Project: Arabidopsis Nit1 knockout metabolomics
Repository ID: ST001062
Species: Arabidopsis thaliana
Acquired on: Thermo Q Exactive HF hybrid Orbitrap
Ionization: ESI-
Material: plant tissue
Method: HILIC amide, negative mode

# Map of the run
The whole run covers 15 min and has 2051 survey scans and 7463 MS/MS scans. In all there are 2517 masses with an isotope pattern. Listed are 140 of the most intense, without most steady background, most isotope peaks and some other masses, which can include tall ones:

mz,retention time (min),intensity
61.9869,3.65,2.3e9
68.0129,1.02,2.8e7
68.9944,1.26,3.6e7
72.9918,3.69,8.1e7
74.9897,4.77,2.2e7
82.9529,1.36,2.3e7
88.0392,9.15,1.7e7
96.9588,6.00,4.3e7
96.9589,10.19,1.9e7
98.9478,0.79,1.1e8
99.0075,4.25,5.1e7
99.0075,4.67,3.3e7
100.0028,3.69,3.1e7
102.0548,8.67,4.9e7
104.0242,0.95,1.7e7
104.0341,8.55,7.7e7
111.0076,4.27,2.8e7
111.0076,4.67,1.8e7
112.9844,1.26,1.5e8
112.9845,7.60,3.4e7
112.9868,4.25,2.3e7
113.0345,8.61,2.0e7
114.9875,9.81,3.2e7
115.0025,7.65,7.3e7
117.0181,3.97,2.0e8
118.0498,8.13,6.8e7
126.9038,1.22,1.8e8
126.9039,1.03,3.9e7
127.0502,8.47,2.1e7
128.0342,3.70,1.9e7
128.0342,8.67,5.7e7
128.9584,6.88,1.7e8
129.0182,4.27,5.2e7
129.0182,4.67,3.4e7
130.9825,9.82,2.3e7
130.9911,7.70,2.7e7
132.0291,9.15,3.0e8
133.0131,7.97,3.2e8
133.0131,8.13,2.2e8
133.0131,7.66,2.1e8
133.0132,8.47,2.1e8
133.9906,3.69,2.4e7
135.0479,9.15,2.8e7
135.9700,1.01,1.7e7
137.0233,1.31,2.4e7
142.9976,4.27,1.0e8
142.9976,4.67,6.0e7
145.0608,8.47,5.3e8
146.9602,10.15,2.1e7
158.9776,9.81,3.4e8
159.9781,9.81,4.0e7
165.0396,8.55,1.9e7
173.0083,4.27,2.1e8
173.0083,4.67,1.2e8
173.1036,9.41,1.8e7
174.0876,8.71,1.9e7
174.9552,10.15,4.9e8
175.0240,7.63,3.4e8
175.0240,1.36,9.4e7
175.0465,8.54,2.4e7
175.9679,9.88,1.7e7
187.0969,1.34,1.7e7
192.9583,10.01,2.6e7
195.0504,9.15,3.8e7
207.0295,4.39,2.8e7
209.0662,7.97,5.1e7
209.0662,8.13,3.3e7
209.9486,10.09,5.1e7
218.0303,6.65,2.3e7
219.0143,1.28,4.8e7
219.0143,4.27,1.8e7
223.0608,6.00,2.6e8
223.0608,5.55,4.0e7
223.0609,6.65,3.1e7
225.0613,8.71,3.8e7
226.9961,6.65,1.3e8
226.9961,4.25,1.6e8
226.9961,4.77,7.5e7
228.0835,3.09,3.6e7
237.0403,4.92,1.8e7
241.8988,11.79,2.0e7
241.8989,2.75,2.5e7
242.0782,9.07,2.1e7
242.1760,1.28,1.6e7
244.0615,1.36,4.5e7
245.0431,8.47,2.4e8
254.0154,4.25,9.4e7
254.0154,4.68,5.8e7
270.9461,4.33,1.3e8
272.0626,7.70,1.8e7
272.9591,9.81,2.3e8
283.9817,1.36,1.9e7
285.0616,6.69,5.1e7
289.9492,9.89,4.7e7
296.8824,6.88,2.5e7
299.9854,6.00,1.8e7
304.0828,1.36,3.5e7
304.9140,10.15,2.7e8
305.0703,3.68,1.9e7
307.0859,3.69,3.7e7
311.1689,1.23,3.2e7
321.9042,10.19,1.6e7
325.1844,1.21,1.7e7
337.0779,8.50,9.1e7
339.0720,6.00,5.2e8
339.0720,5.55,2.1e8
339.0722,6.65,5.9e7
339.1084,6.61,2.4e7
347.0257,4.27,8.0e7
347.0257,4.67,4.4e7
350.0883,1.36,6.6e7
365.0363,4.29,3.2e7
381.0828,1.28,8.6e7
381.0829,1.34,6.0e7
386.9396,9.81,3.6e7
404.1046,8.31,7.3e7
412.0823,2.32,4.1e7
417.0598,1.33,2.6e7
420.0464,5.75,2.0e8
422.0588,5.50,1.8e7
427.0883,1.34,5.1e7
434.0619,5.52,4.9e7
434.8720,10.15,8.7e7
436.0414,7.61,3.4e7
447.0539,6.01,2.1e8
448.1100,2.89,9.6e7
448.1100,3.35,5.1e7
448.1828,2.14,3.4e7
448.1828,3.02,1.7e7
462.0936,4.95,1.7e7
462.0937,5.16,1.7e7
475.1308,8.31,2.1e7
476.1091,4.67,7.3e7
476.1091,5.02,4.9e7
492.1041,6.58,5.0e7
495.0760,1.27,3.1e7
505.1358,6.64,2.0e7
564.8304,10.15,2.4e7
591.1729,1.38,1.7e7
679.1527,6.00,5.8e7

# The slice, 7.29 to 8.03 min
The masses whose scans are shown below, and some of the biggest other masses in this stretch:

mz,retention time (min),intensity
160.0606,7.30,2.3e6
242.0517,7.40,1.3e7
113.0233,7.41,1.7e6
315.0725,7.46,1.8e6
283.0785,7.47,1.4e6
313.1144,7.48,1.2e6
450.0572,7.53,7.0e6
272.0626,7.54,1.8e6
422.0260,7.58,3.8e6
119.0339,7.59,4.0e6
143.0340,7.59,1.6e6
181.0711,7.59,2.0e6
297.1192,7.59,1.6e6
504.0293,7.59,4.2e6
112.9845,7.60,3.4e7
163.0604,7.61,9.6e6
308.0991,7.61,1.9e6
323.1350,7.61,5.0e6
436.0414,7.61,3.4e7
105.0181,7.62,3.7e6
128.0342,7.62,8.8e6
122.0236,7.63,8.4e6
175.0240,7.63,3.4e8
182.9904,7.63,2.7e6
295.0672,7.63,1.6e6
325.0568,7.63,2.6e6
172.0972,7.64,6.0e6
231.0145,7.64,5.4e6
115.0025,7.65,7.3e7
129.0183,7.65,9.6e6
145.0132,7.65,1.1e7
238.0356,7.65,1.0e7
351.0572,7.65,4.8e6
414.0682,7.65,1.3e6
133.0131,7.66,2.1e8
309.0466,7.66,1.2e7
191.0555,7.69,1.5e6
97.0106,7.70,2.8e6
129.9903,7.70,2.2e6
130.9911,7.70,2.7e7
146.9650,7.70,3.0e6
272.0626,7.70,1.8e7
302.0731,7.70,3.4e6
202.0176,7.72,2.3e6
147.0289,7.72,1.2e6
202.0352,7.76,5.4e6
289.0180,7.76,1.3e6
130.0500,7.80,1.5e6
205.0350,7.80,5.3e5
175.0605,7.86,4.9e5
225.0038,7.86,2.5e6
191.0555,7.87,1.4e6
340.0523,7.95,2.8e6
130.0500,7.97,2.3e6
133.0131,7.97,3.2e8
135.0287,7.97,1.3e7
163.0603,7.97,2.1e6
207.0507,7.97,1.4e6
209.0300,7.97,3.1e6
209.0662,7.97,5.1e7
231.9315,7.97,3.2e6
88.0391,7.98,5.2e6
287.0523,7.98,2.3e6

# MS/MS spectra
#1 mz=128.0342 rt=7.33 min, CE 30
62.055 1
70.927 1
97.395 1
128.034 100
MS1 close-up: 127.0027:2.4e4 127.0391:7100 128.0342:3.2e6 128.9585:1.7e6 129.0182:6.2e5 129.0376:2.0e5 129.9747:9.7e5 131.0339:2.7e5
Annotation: Ion formula C5H6NO3-; adduct and structure open. A better scan would help confirm this.

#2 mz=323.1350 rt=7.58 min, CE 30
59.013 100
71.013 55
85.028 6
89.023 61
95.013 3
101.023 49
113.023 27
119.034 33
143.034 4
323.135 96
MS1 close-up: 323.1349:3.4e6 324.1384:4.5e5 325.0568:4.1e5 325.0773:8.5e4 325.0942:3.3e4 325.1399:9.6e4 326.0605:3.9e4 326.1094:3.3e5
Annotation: Low-mass fragments fit 113.023 C5H5O3-, 101.023 C4H5O3-, 89.023 C3H5O3-, 71.013 C3H3O2-, 59.013 C2H3O2-. Possible markers: 113.023 (hexuronic acid or hexose fragment), 89.023 (lactate). Candidate ion formulas, none certain: C13H23O9- 0.79; C14H27O4S2- 0.11; C14H19N4O5- 0.09. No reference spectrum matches.

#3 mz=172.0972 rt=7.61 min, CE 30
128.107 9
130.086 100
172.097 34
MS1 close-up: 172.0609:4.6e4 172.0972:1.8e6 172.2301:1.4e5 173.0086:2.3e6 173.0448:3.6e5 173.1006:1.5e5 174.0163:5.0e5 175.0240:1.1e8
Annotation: Neutral losses: C2H2O to 130.086. [M-H]- of C8H15NO3; a weak lead is N-acetyl-l-leucine, CC(=O)NC(CC(C)C)C(=O)O or something close to it. (p = 0.52)

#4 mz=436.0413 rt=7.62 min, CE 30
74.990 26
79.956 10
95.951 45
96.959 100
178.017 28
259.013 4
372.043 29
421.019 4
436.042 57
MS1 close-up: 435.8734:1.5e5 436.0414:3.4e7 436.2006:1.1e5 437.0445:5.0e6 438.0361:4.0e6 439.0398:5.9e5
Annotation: Neutral formula C12H23NO10S3 ([M-H]-); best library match Glucoraphanin, SMILES CS(=O)CCCCC(=NOS(=O)(=O)O)SC1OC(CO)C(O)C(O)C1O.

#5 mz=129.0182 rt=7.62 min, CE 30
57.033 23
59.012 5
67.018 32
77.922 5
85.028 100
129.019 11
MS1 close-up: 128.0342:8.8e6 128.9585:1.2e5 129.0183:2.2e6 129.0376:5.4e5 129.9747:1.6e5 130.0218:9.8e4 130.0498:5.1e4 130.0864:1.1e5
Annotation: Neutral losses: CO2 to 85.028. Best ion formula, uncertain: C5H5O4-. (p = 0.90)

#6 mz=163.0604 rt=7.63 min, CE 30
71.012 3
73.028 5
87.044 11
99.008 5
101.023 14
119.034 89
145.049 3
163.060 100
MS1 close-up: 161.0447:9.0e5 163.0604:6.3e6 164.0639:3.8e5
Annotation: Best ion formula, uncertain: C6H11O5-. (p = 0.83)

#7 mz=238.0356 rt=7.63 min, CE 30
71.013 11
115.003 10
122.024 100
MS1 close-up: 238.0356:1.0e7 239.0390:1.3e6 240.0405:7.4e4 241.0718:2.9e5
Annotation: Ion C10H8NO6-, likely [M-H]- of C10H9NO6; structure open. (p = 1.00)

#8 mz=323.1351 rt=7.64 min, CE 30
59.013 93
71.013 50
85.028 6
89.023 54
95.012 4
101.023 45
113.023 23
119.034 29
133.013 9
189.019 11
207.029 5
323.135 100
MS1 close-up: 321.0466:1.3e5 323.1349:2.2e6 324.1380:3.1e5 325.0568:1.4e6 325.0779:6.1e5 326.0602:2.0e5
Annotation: Ion C13H23O9-, likely [M-H]- of C13H24O9; structure open. (p = 0.97)

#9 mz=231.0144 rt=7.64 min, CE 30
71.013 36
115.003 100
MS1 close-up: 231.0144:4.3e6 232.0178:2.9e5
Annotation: Ion formula C8H7O8-; adduct and structure open. (p = 1.00)

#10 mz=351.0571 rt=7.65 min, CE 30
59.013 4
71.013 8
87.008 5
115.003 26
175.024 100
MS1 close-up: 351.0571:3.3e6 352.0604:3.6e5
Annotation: Ion formula C12H15O12-; adduct and structure open. (p = 1.00) Likely class: Dihydrofurans.

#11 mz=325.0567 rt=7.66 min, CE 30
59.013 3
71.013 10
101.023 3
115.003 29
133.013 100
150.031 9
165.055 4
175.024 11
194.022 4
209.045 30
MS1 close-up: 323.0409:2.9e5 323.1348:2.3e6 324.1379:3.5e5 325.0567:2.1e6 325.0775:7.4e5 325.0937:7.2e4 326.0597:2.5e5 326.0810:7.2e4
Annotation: Ion formula C14H13O9-; adduct and structure open. (p = 1.00) Likely class: Cinnamic acids and derivatives.

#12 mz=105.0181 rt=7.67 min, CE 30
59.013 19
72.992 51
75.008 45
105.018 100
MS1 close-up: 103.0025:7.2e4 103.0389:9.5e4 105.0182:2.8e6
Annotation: Neutral losses: CH2O to 75.008, CH4O to 72.992, CH2O2 to 59.013. Best ion formula, uncertain: C3H5O4-. (p = 0.85)

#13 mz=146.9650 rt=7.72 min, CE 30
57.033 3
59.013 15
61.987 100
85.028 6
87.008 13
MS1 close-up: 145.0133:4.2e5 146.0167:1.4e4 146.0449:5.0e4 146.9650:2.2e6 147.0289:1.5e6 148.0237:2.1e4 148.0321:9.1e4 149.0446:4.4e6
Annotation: No confident formula. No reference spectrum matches.

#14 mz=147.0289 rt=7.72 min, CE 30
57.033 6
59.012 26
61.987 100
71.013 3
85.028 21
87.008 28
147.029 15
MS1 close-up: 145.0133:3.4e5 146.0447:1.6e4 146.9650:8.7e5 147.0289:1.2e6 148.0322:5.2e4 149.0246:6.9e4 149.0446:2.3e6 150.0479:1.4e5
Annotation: Neutral losses: C2H4O2 to 87.008. Ion formula C5H7O5-; adduct and structure open. Some main peaks are unassigned, so the spectrum may be mixed.

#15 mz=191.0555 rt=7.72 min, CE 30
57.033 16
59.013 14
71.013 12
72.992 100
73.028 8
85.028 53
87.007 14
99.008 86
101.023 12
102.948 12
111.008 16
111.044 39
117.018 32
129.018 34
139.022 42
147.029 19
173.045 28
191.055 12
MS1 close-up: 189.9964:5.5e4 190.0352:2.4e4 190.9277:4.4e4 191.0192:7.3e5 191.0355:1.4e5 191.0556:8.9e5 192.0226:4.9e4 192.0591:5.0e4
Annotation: Ion formula C7H11O6-; adduct and structure open. (p = 1.00)

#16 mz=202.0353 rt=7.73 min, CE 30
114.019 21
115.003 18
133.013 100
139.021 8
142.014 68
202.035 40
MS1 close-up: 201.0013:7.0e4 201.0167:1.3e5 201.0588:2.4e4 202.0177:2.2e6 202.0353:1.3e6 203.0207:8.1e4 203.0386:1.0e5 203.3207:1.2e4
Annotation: Neutral losses: C2H4O2 to 142.014. Best ion formula, uncertain: C7H8NO6-. A better scan would help confirm this. (p = 0.72) The spectrum may be mixed.

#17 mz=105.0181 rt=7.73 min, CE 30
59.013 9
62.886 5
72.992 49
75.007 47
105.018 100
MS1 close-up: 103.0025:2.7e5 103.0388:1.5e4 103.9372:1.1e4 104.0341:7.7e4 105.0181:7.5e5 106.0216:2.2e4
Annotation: Neutral losses: CH2O to 75.007, CH4O to 72.992, CH2O2 to 59.013. Best ion formula, uncertain: C3H5O4-. (p = 0.85)

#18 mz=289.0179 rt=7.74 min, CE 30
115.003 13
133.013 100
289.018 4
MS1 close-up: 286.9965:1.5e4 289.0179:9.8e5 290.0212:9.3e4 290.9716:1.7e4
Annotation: Best ion formula, uncertain: C10H9O10-. (p = 0.56).
Candidates for C10H10O10 [M-H]-, with the chance of each:
- 10% O=CCC1(O)CC(=O)OC(C(=O)O)CC(=O)OOC1=O
- 4% 1,4,7,10,13-pentaoxacyclopentadecane-2,5,8,11,14-pentone, O=C1COC(=O)COC(=O)COC(=O)COC(=O)CO1
- 86% not listed

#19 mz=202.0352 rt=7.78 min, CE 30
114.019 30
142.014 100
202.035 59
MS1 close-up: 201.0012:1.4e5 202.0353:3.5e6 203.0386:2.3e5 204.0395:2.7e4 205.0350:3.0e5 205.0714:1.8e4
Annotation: Best ion formula, uncertain: C7H8NO6-. (p = 0.73)

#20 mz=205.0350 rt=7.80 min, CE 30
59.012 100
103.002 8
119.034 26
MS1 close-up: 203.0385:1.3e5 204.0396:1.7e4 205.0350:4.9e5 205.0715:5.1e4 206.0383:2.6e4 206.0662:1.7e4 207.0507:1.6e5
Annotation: Ion C7H9O7-, likely [M-H]- of C7H10O7; structure open. (p = 0.94)

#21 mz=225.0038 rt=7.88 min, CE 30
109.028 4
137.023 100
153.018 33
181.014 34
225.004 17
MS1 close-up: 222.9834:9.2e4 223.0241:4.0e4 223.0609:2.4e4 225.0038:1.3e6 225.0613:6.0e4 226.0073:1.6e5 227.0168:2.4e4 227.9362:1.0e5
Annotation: Ion C9H5O7-, likely [M-H]- of C9H6O7; structure open. (p = 0.99).
Candidates for C9H6O7 [M-H]-, with the chance of each:
- 9% O=C(O)c1cc(O)c(O)c(=O)cc1C(=O)O (in silico)
- 5% 2,4-dihydroxy-5-oxalobenzoic acid, O=C(O)C(=O)c1cc(C(=O)O)c(O)cc1O
- 3% 5-hydroxybenzene-1,2,3-tricarboxylic acid, O=C(O)c1cc(O)cc(C(=O)O)c1C(=O)O
- 83% not listed

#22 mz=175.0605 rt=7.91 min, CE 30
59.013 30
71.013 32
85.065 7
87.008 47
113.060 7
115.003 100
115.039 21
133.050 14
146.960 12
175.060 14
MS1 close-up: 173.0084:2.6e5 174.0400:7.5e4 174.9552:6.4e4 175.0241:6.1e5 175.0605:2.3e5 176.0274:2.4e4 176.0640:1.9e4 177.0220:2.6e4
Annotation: Ion formula C7H11O5-; adduct and structure open. (p = 1.00)

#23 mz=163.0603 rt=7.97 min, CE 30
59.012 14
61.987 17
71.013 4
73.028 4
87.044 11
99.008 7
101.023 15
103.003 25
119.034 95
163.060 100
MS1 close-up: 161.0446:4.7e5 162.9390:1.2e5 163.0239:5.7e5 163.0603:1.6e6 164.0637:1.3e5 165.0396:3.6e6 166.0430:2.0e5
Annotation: Best ion formula, uncertain: C6H11O5-. (p = 0.83)

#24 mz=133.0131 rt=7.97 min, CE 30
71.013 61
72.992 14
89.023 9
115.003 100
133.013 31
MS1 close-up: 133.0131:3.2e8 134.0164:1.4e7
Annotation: Ion formula C4H5O5-; adduct and structure open. (p = 0.92)

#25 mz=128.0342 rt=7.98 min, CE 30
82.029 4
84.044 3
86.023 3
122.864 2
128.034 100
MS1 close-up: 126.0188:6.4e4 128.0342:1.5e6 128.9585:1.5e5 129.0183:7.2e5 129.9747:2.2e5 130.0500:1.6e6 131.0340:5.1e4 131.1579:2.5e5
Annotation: Ion formula C5H6NO3-; adduct and structure open. (p = 0.91)

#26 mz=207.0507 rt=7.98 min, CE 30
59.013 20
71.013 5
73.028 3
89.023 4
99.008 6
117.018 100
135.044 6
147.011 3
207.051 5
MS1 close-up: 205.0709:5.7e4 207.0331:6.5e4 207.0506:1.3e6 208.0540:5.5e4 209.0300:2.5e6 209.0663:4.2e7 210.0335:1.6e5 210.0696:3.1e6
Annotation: Ion formula C7H11O7-; adduct and structure open. (p = 1.00)

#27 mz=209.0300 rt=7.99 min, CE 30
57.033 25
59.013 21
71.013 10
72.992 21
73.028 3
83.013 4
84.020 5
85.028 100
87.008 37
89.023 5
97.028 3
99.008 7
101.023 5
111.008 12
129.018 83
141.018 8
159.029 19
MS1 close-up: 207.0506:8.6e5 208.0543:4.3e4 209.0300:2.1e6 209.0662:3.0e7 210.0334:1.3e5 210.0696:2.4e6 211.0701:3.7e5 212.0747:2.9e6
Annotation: Ion formula C6H9O8-; adduct and structure open. (p = 1.00)

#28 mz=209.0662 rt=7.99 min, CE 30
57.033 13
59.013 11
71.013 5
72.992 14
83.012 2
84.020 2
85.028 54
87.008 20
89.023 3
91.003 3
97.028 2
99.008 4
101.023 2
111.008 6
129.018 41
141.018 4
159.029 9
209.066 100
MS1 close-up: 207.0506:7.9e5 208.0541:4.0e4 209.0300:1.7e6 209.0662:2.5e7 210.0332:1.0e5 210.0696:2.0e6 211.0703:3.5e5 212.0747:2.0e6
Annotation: Ion C7H13O7-, likely [M-H]- of C7H14O7; structure open. (p = 0.99).
Candidates for C7H14O7 [M-H]-, with the chance of each:
- 12% 2,4,5,6-tetrahydroxy-3-methoxyhexanoic acid, COC(C(O)C(=O)O)C(O)C(O)CO (in silico)
- 3% COC(CO)C(O)C(O)C(O)C(=O)O (in silico)
- 85% not listed

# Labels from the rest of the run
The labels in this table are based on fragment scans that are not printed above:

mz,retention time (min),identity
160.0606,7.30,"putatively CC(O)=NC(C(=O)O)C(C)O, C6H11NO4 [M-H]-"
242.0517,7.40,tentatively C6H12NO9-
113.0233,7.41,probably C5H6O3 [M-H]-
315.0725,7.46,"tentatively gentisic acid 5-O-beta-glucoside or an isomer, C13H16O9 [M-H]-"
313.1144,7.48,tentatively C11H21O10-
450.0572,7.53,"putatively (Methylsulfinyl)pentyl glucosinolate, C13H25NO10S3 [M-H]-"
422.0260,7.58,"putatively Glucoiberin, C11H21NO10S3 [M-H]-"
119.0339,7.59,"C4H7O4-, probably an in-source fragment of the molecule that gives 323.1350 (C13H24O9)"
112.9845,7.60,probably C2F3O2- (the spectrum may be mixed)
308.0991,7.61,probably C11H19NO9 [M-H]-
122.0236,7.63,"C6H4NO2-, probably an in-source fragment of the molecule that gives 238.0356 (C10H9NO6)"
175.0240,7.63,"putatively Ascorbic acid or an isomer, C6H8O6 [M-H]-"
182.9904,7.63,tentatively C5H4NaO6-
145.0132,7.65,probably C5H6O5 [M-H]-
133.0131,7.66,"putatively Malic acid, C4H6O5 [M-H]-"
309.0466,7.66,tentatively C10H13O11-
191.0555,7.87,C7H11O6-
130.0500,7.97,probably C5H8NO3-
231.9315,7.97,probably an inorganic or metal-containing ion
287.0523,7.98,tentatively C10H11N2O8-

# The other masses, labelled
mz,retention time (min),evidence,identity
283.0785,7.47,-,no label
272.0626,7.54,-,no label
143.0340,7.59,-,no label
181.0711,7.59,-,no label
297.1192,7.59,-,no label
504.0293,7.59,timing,probably [M-H+HCOONa]- of the molecule that gives 436.0414 (putatively Glucoraphanin)
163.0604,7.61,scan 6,tentatively C6H11O5-
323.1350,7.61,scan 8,probably C13H24O9 [M-H]-
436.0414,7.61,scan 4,"putatively Glucoraphanin, C12H23NO10S3 [M-H]-"
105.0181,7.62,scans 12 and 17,tentatively C3H5O4-
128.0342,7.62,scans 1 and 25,probably C5H6NO3-
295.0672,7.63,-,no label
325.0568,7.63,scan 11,C14H13O9-
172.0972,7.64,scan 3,"tentatively N-acetyl-l-leucine or an isomer, C8H15NO3 [M-H]-"
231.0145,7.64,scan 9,C8H7O8-
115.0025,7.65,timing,probably [M-H-H2O]- of the molecule that gives 133.0131 (putatively Malic acid)
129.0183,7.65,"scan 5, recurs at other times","tentatively C5H5O4- (perhaps background, or a peak's tail)"
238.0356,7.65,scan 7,probably C10H9NO6 [M-H]-
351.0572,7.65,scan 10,C12H15O12-
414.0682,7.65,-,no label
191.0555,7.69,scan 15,C7H11O6-
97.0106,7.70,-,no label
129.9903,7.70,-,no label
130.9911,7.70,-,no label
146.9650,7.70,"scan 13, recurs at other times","no label (perhaps background, or a peak's tail)"
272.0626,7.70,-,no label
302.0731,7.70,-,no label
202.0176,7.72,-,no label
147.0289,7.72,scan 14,probably C5H7O5- (the spectrum may be mixed)
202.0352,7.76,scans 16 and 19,tentatively C7H8NO6- (the spectrum may be mixed)
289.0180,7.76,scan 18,tentatively C10H9O10-
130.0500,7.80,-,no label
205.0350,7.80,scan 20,probably C7H10O7 [M-H]-
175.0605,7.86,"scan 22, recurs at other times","C7H11O5- (perhaps background, or a peak's tail)"
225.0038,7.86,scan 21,probably C9H6O7 [M-H]-
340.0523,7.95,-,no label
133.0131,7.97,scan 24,C4H5O5-
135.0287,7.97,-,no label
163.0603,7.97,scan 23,tentatively C6H11O5-
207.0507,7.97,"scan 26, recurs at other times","C7H11O7- (perhaps background, or a peak's tail)"
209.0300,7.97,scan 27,C6H9O8-
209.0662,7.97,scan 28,probably C7H14O7 [M-H]-
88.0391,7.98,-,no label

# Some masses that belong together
- At 7.61 min, 2 masses probably come from one molecule, putatively Glucoraphanin (C12H23NO10S3): 436.0414 [M-H]- and 504.0293 [M-H+HCOONa]-.
- At 7.61 min, 2 masses probably come from one molecule, C13H24O9: 323.1350 [M-H]- and 119.0339 fragment.
- At 7.65 min, 2 masses probably come from one molecule, C10H9NO6: 238.0356 [M-H]- and 122.0236 fragment.
- At 7.66 min, 2 masses probably come from one molecule, putatively Malic acid (C4H6O5): 133.0131 [M-H]- and 115.0025 [M-H-H2O]-.